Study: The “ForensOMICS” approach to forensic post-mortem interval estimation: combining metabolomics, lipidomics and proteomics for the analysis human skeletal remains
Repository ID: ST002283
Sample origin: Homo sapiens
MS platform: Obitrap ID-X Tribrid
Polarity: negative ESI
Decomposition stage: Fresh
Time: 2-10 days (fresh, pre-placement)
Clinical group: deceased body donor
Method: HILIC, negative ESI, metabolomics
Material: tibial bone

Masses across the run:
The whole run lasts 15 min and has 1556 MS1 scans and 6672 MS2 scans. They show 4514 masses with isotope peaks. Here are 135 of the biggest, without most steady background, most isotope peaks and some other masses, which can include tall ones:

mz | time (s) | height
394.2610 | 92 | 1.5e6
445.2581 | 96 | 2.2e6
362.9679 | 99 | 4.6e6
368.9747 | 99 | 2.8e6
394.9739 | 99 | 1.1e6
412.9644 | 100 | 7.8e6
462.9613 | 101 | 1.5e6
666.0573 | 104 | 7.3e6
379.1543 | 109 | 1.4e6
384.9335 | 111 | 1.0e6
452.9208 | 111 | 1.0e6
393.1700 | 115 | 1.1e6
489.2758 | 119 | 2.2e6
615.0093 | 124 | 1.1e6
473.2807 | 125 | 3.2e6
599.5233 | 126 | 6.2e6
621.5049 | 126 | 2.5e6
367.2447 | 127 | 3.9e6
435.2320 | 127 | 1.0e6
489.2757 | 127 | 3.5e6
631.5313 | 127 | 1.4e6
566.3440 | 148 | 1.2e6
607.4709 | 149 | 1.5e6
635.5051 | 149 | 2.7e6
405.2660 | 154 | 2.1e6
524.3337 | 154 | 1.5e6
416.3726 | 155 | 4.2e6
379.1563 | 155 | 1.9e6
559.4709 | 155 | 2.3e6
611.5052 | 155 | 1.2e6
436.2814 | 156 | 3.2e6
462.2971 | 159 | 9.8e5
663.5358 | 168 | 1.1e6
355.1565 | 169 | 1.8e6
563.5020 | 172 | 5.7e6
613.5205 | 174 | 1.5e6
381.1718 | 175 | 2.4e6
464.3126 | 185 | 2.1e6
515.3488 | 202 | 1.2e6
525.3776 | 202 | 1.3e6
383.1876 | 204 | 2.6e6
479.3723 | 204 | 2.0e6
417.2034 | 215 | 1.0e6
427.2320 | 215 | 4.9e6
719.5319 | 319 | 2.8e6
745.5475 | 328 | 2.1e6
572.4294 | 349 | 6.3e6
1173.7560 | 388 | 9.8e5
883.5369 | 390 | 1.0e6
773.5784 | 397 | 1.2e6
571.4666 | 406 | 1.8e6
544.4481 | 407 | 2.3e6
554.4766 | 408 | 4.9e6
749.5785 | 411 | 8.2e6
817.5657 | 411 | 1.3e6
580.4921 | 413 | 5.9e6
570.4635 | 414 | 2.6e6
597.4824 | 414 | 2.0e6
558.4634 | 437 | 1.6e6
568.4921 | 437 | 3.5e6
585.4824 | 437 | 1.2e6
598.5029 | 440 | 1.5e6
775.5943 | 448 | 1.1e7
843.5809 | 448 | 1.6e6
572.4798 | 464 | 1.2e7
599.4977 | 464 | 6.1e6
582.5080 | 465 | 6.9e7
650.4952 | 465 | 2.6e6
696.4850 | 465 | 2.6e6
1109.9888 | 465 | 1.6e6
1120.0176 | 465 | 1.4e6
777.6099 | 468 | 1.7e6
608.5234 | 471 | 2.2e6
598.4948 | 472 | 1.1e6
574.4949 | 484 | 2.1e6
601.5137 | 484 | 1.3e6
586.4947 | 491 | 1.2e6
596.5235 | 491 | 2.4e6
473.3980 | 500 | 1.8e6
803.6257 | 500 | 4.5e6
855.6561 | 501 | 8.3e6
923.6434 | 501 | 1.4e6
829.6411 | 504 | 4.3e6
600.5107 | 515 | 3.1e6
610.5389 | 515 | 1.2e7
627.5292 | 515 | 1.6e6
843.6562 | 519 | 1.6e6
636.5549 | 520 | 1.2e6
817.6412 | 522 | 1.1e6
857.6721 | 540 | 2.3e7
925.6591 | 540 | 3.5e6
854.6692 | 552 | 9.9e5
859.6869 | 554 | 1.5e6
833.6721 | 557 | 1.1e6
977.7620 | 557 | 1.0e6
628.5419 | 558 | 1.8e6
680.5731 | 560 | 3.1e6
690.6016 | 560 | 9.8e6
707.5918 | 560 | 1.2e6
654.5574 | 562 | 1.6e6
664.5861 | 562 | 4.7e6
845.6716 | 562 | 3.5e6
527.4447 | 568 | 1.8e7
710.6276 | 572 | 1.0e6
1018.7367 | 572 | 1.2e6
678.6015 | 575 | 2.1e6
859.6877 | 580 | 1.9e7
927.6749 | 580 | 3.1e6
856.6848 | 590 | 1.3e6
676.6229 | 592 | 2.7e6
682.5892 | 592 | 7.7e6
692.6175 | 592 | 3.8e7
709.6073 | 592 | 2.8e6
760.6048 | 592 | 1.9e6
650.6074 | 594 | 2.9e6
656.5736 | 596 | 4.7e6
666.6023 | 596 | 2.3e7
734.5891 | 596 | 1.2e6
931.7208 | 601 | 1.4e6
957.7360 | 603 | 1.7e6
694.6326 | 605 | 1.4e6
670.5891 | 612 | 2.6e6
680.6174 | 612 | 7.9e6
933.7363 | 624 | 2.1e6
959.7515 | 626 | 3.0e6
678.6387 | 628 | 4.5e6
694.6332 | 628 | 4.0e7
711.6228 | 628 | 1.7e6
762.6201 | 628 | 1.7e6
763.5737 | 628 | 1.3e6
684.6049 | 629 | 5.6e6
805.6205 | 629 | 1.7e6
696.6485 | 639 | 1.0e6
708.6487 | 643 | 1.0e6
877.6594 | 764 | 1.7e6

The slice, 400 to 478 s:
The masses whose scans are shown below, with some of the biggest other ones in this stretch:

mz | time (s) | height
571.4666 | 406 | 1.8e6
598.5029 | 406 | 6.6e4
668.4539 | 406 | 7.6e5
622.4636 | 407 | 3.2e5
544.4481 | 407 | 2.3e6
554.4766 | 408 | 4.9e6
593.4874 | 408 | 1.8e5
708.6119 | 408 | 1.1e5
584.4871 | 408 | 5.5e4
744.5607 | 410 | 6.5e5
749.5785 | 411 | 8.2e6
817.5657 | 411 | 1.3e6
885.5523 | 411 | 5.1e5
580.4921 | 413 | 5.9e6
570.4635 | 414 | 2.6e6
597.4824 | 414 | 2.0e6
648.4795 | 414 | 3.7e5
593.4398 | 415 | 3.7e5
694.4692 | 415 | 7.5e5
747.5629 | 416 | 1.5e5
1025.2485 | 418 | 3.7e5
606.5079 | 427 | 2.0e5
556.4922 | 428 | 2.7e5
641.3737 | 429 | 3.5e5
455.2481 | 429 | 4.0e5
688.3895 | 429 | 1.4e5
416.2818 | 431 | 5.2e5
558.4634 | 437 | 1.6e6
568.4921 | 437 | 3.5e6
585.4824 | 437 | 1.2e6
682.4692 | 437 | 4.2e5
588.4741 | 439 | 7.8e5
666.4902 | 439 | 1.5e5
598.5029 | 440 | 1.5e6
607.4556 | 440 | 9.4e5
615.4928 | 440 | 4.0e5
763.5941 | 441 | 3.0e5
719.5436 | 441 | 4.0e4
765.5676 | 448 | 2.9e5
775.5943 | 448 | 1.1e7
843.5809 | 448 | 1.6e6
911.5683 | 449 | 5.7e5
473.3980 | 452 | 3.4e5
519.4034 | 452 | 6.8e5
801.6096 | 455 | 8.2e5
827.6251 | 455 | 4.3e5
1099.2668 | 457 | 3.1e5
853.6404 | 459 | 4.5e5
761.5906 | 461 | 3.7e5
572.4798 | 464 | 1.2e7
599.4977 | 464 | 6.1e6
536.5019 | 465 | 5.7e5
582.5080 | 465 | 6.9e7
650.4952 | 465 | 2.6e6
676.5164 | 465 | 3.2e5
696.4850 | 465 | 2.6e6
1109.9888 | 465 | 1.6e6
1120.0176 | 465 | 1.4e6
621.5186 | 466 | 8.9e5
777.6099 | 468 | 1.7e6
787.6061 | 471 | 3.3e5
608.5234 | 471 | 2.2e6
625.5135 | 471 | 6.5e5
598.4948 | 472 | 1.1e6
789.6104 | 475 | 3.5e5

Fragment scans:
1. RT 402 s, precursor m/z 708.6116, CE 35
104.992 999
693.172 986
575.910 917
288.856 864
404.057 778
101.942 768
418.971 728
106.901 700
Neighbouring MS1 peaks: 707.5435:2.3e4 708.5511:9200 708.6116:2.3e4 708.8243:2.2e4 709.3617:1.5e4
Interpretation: Tentative composition C43H82NO6-. A better scan would help confirm this. Some main peaks are unassigned, so the spectrum may be mixed. The spectrum may be mixed.

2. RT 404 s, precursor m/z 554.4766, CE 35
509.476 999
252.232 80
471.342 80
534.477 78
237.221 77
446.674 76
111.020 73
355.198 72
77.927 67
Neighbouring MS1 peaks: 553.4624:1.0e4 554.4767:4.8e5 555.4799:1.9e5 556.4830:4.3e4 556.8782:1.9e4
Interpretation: Ion formula C33H64NO5-; adduct and structure open. Likely class: Sphingolipids. A better scan would help confirm this.
Fragment ions:
237.221 C16H29O-
252.232 C16H30NO-

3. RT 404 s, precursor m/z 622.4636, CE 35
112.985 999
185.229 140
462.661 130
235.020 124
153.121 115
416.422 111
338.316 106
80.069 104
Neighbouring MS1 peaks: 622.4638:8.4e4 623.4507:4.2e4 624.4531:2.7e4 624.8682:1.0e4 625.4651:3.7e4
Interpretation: Comes out with scan 2, and the two masses fit one molecule, C32H63NO3, as [M+HCOO]- there and [M+HCOO+HCOONa]- here. The ion is then C34H65NNaO7-.
Fragment ions:
112.985 C2H2NaO4-

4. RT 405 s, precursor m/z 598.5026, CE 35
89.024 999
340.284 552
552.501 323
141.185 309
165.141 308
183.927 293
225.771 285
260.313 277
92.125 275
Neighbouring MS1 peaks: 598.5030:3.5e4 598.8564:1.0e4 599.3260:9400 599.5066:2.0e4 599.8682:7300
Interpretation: Tentative composition C35H68NO6-.
Fragment ions:
89.024 C3H5O3-
340.284 C20H38NO3-
552.501 C34H66NO4- (loss of CH2O2)

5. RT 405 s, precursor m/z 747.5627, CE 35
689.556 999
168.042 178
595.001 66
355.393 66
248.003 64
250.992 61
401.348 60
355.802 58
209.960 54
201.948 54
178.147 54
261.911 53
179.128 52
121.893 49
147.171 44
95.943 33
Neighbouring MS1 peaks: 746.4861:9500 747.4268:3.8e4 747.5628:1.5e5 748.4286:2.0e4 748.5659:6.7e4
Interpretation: Tentatively the lipid SM 33:1;O2 (C38H77N2O6P, [M+CH3COO]-).
Fragment ions:
168.042 C4H11NO4P-
179.128 C8H19O4-
355.393 C24H51O-
689.556 C38H78N2O6P- (loss of C2H2O2)

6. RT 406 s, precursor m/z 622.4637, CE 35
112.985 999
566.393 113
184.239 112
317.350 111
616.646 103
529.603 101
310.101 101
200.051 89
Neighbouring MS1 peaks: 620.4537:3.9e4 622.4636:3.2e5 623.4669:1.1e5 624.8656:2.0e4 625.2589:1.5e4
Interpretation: Elutes with scan 2, and together they fit one molecule, C32H63NO3, as [M+HCOO]- there and [M+HCOO+HCOONa]- here. So this ion is probably C34H65NNaO7-.
Fragment ions:
112.985 C2H2NaO4-

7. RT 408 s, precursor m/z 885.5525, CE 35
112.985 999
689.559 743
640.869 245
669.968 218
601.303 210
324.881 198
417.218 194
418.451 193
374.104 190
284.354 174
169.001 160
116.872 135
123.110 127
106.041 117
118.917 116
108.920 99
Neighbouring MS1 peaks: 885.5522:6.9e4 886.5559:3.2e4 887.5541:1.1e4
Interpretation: Tentative composition C47H82O13P-. A better scan would help confirm this. Some main peaks are unassigned, so the spectrum may be mixed.

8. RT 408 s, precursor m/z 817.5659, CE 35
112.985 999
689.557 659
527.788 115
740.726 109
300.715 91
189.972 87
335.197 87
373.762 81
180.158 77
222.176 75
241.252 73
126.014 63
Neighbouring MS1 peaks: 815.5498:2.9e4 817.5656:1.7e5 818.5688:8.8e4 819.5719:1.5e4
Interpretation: Tentative composition C41H83N2NaO10P-. This ion alone may not settle the call.
Fragment ions:
112.985 C2H2NaO4-
241.252 C16H33O-

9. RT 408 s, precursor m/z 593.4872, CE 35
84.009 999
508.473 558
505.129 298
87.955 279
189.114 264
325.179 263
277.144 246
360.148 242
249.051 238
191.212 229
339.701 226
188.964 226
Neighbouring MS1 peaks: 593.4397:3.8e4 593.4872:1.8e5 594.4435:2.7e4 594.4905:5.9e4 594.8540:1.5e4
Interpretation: Candidate ion formulas, none certain: C35H65N2O5-, score 0.13.

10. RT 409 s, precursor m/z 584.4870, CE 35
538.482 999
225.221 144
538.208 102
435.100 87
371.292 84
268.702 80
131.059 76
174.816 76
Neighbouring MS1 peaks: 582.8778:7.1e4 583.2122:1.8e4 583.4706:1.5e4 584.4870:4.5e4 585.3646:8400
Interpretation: Ion formula C34H66NO6-; adduct and structure open.
Fragment ions:
225.221 C15H29O-
538.482 C33H64NO4- (loss of CH2O2)

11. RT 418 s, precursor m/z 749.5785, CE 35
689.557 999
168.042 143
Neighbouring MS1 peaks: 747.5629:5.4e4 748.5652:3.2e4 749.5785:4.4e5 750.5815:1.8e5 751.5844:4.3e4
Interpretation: sphingomyelin; SM 34:0;O2; C39H81N2O6P; [M+HCOO]-. Sum composition; the individual chains are not resolved.
Fragment ions:
168.042 C4H11NO4P-
689.557 C38H78N2O6P- (loss of C2H4O2)

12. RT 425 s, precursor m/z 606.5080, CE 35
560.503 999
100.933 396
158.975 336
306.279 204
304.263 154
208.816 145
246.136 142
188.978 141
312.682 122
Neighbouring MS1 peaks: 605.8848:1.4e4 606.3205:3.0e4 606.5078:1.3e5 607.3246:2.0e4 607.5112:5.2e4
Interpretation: Ion formula C37H68NO5-; adduct and structure open.
Fragment ions:
246.136 C11H20NO5-
304.263 C20H34NO-
306.279 C20H36NO-
560.503 C36H66NO3- (loss of CH2O2)

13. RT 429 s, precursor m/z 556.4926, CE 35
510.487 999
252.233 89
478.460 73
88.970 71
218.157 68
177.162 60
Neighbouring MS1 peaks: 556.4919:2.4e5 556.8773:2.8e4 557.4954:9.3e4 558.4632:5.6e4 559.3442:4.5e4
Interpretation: Ion formula C33H66NO5-; adduct and structure open. Likely class: Sphingolipids.
Fragment ions:
252.233 C16H30NO-
478.460 C31H60NO2- (loss of C2H6O3)
510.487 C32H64NO3- (loss of CH2O2)

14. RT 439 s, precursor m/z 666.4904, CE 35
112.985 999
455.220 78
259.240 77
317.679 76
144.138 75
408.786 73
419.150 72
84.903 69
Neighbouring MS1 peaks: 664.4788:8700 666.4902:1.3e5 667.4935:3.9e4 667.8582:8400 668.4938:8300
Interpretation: Ion formula C36H69NNaO8-; adduct and structure open. This ion alone may not settle the call.
Fragment ions:
112.985 C2H2NaO4-
144.138 C8H18NO-

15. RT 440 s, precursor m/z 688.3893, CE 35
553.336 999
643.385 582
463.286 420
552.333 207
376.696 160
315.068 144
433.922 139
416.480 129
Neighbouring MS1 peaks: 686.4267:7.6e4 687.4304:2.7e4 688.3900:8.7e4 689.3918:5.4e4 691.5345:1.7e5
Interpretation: Candidate ion formulas, none certain: C34H58NO13-, score 0.18.

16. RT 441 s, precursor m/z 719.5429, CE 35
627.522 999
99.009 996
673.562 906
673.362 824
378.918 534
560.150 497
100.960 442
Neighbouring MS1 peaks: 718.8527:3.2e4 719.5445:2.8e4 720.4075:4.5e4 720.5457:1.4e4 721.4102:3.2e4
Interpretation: Tentative composition C43H75O8-. A better scan would help confirm this. Some main peaks are unassigned, so the spectrum may be mixed.

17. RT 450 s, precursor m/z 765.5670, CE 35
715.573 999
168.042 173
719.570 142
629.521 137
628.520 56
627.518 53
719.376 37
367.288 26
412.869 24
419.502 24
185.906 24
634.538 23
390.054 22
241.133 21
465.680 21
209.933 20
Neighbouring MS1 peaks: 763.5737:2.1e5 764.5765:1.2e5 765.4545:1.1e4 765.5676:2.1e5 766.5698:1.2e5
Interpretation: Tentatively the lipid SM 36:1;O2 (C41H83N2O6P, [M+Cl]-).

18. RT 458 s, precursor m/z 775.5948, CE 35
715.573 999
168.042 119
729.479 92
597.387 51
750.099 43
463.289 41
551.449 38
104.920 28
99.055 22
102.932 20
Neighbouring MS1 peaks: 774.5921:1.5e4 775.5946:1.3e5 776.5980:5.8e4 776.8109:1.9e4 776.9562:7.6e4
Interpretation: Elutes with scan 17, and the two masses fit one molecule, C41H83N2O6P, as [M+Cl]- there and [M+HCOO]- here. [M+HCOO]- of SM 36:1;O2, C41H83N2O6P (rule-based lipid annotation). Only the total of carbons and double bonds is known.
Fragment ions:
168.042 C4H11NO4P-
463.289 C22H44N2O6P-
715.573 C40H80N2O6P- (loss of C2H4O2)

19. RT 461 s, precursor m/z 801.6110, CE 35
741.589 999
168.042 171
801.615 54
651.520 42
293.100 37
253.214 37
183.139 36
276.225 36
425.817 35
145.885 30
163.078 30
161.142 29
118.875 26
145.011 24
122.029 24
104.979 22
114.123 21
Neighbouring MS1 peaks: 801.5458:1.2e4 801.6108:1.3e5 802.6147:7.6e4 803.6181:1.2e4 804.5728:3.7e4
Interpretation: [M+HCOO]- of SM 38:2;O2, C43H85N2O6P (rule-based lipid annotation). Sum composition; the individual chains are not resolved.
Fragment ions:
168.042 C4H11NO4P-
741.589 C42H82N2O6P- (loss of C2H4O2)
801.615 C44H86N2O8P- (precursor)

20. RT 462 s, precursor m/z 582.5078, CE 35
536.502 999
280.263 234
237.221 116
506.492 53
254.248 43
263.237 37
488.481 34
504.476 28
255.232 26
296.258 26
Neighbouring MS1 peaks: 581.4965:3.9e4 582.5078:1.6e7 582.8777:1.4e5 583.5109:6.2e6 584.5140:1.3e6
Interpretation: Ion formula C35H68NO5-; adduct and structure open. Likely class: Sphingolipids.
Fragment ions:
237.221 C16H29O-
254.248 C16H32NO-
280.263 C18H34NO-
506.492 C33H64NO2- (loss of C2H4O3)
536.502 C34H66NO3- (loss of CH2O2)

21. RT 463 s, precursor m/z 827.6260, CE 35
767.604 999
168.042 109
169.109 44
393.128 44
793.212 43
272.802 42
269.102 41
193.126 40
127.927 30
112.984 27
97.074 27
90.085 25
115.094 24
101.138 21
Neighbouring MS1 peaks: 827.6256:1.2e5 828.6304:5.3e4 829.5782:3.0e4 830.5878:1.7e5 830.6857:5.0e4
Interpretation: Lipid: SM 40:3;O2 (C45H87N2O6P, [M+HCOO]-).
Fragment ions:
168.042 C4H11NO4P-
767.604 C44H84N2O6P- (loss of C2H4O2)

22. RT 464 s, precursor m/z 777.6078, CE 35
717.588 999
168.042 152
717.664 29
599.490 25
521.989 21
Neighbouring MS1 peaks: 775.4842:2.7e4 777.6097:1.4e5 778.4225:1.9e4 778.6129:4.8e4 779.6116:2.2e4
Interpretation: sphingomyelin; SM 36:0;O2; C41H85N2O6P; [M+HCOO]-.
Fragment ions:
168.042 C4H11NO4P-
717.588 C40H82N2O6P- (loss of C2H4O2)

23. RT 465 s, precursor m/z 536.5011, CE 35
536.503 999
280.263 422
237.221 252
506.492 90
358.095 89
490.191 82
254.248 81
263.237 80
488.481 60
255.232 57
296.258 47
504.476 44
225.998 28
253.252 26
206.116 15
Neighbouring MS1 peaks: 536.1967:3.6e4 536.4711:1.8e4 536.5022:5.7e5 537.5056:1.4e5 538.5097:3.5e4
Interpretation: Elutes with scan 20, and together they fit one molecule, C34H67NO3, as [M+HCOO]- there and [M-H]- here. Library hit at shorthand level: Cer 34:1;O2 | C34H67NO3 | [M-H]-. Only the total of carbons and double bonds is known. Class: ceramide.
Fragment ions:
237.221 C16H29O-
254.248 C16H32NO-
255.232 C16H31O2-
263.237 C18H31O-
280.263 C18H34NO-
296.258 C18H34NO2-
488.481 C33H62NO- (loss of CH4O2)
504.476 C33H62NO2- (loss of CH4O)
506.492 C33H64NO2- (loss of CH2O)
536.503 C34H66NO3- (precursor)

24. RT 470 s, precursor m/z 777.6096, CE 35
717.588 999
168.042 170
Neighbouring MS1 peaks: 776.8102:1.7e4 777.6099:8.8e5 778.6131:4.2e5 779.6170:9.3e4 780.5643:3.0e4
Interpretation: [M+HCOO]- of SM 36:0;O2, C41H85N2O6P.
Fragment ions:
168.042 C4H11NO4P-
717.588 C40H82N2O6P- (loss of C2H4O2)

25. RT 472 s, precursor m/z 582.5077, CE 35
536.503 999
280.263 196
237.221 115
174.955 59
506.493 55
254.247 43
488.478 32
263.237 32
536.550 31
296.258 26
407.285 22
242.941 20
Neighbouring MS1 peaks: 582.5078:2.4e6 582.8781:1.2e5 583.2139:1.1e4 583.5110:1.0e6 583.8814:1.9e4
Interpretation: Elutes with scan 23, and together they fit one molecule, C34H67NO3, as [M-H]- there and [M+HCOO]- here. The ion is then C35H68NO5-.
Fragment ions:
237.221 C16H29O-
254.247 C16H32NO-
280.263 C18H34NO-
506.493 C33H64NO2- (loss of C2H4O3)
536.503 C34H66NO3- (loss of CH2O2)

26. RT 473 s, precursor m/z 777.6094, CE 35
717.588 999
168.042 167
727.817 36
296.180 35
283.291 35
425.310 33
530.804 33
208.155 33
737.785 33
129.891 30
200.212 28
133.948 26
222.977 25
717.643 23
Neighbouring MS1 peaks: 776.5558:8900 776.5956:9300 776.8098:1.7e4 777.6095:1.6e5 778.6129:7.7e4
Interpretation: Lipid: SM 36:0;O2 (C41H85N2O6P, [M+HCOO]-).
Fragment ions:
168.042 C4H11NO4P-
717.588 C40H82N2O6P- (loss of C2H4O2)

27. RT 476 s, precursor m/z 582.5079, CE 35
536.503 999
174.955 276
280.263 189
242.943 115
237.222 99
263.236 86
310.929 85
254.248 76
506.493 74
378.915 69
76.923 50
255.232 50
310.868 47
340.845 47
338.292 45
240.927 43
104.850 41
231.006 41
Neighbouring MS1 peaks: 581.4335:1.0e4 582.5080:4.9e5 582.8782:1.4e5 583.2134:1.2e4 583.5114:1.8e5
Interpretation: Appears at about the same time as scan 23, and the two masses fit one molecule, C34H67NO3, as [M-H]- there and [M+HCOO]- here. The ion is then C35H68NO5-.
Fragment ions:
237.222 C16H29O-
254.248 C16H32NO-
255.232 C16H31O2-
263.236 C18H31O-
280.263 C18H34NO-
506.493 C33H64NO2- (loss of C2H4O3)
536.503 C34H66NO3- (loss of CH2O2)

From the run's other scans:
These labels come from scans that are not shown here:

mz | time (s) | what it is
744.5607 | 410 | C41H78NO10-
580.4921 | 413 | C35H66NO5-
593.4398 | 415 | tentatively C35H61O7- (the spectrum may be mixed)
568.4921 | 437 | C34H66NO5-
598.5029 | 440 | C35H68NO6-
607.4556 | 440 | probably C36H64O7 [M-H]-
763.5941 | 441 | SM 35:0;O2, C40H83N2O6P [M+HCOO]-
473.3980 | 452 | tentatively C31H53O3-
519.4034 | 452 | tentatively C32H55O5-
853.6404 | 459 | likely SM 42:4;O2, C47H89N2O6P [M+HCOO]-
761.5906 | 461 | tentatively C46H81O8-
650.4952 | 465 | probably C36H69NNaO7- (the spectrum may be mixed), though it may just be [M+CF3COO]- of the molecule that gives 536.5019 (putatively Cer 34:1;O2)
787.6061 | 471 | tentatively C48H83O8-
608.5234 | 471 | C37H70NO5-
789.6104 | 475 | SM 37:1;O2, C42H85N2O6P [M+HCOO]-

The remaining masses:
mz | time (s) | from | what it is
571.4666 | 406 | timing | probably [M+NO3]- of the molecule that gives 554.4766 (C32H63NO3)
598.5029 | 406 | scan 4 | tentatively C35H68NO6-
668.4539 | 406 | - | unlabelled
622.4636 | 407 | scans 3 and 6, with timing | probably [M+HCOO+HCOONa]- of the molecule that gives 554.4766 (C32H63NO3)
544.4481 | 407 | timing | probably [M+Cl]- of the molecule that gives 554.4766 (C32H63NO3)
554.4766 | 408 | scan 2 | probably C33H64NO5-, which with 544.4481, 571.4666 and 622.4636 fits [M+HCOO]- of C32H63NO3
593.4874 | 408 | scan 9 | unlabelled
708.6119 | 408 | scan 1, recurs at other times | tentatively C43H82NO6- (the spectrum may be mixed) (perhaps background, or a peak's tail)
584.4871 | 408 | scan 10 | C34H66NO6-
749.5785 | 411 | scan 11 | SM 34:0;O2, C39H81N2O6P [M+HCOO]-
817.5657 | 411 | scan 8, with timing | probably [M+HCOO+HCOONa]- of the molecule that gives 749.5785 (SM 34:0;O2)
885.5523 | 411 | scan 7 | tentatively C47H82O13P- (the spectrum may be mixed)
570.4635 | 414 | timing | probably [M+Cl]- of the molecule that gives 580.4921 (C34H65NO3)
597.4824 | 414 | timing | probably [M+NO3]- of the molecule that gives 580.4921 (C34H65NO3)
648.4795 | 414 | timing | probably [M+HCOO+HCOONa]- of the molecule that gives 580.4921 (C34H65NO3)
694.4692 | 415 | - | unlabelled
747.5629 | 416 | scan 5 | tentatively SM 33:1;O2, C38H77N2O6P [M+CH3COO]-
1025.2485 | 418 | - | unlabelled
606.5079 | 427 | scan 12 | C37H68NO5-
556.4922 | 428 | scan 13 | C33H66NO5-
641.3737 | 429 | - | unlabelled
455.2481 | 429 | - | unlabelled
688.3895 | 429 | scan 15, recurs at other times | unlabelled (perhaps background, or a peak's tail)
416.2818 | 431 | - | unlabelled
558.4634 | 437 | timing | probably [M+Cl]- of the molecule that gives 568.4921 (C33H65NO3)
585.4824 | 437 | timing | probably [M+NO3]- of the molecule that gives 568.4921 (C33H65NO3)
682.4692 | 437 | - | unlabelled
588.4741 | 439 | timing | probably [M+Cl]- of the molecule that gives 598.5029 (C34H67NO4)
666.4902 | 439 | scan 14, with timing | probably [M+HCOO+HCOONa]- of the molecule that gives 598.5029 (C34H67NO4)
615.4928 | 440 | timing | probably [M+NO3]- of the molecule that gives 598.5029 (C34H67NO4)
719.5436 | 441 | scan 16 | tentatively C43H75O8- (the spectrum may be mixed)
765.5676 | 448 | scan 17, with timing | probably [M+Cl]- of the molecule that gives 775.5943 (SM 36:1;O2)
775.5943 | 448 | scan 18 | SM 36:1;O2, C41H83N2O6P [M+HCOO]-
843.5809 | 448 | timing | probably [M+HCOO+HCOONa]- of the molecule that gives 775.5943 (SM 36:1;O2)
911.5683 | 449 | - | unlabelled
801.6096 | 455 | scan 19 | SM 38:2;O2, C43H85N2O6P [M+HCOO]-
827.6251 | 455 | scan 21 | SM 40:3;O2, C45H87N2O6P [M+HCOO]-
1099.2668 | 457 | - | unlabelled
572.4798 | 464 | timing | probably [M+Cl]- of the molecule that gives 536.5019 (putatively Cer 34:1;O2)
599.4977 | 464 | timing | probably [M+NO3]- of the molecule that gives 536.5019 (putatively Cer 34:1;O2)
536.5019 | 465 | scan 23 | putatively Cer 34:1;O2, C34H67NO3 [M-H]-
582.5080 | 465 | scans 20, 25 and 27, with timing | probably [M+HCOO]- of the molecule that gives 536.5019 (putatively Cer 34:1;O2)
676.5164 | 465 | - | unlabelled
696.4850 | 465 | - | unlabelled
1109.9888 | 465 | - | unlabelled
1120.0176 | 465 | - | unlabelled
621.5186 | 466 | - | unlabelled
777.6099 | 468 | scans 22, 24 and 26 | SM 36:0;O2, C41H85N2O6P [M+HCOO]-
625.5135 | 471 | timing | probably [M+NO3]- of the molecule that gives 608.5234 (C36H69NO3)
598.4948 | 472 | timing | probably [M+Cl]- of the molecule that gives 608.5234 (C36H69NO3)

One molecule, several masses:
- At 408 s, 4 masses probably come from one molecule, C32H63NO3: 554.4766 [M+HCOO]-, 544.4481 [M+Cl]-, 571.4666 [M+NO3]- and 622.4636 [M+HCOO+HCOONa]-.
- At 411 s, 2 masses probably come from one molecule, SM 34:0;O2 (C39H81N2O6P): 749.5785 [M+HCOO]- and 817.5657 [M+HCOO+HCOONa]-.
- At 413 s, 4 masses probably come from one molecule, C34H65NO3: 580.4921 [M+HCOO]-, 570.4635 [M+Cl]-, 597.4824 [M+NO3]- and 648.4795 [M+HCOO+HCOONa]-.
- At 437 s, 3 masses probably come from one molecule, C33H65NO3: 568.4921 [M+HCOO]-, 558.4634 [M+Cl]- and 585.4824 [M+NO3]-.
- At 440 s, 4 masses probably come from one molecule, C34H67NO4: 598.5029 [M+HCOO]-, 588.4741 [M+Cl]-, 615.4928 [M+NO3]- and 666.4902 [M+HCOO+HCOONa]-.
- At 448 s, 3 masses probably come from one molecule, SM 36:1;O2 (C41H83N2O6P): 775.5943 [M+HCOO]-, 765.5676 [M+Cl]- and 843.5809 [M+HCOO+HCOONa]-.
- At 465 s, 4 masses probably come from one molecule, putatively Cer 34:1;O2 (C34H67NO3): 536.5019 [M-H]-, 582.5080 [M+HCOO]-, 572.4798 [M+Cl]- and 599.4977 [M+NO3]-.
- At 471 s, 3 masses probably come from one molecule, C36H69NO3: 608.5234 [M+HCOO]-, 598.4948 [M+Cl]- and 625.5135 [M+NO3]-.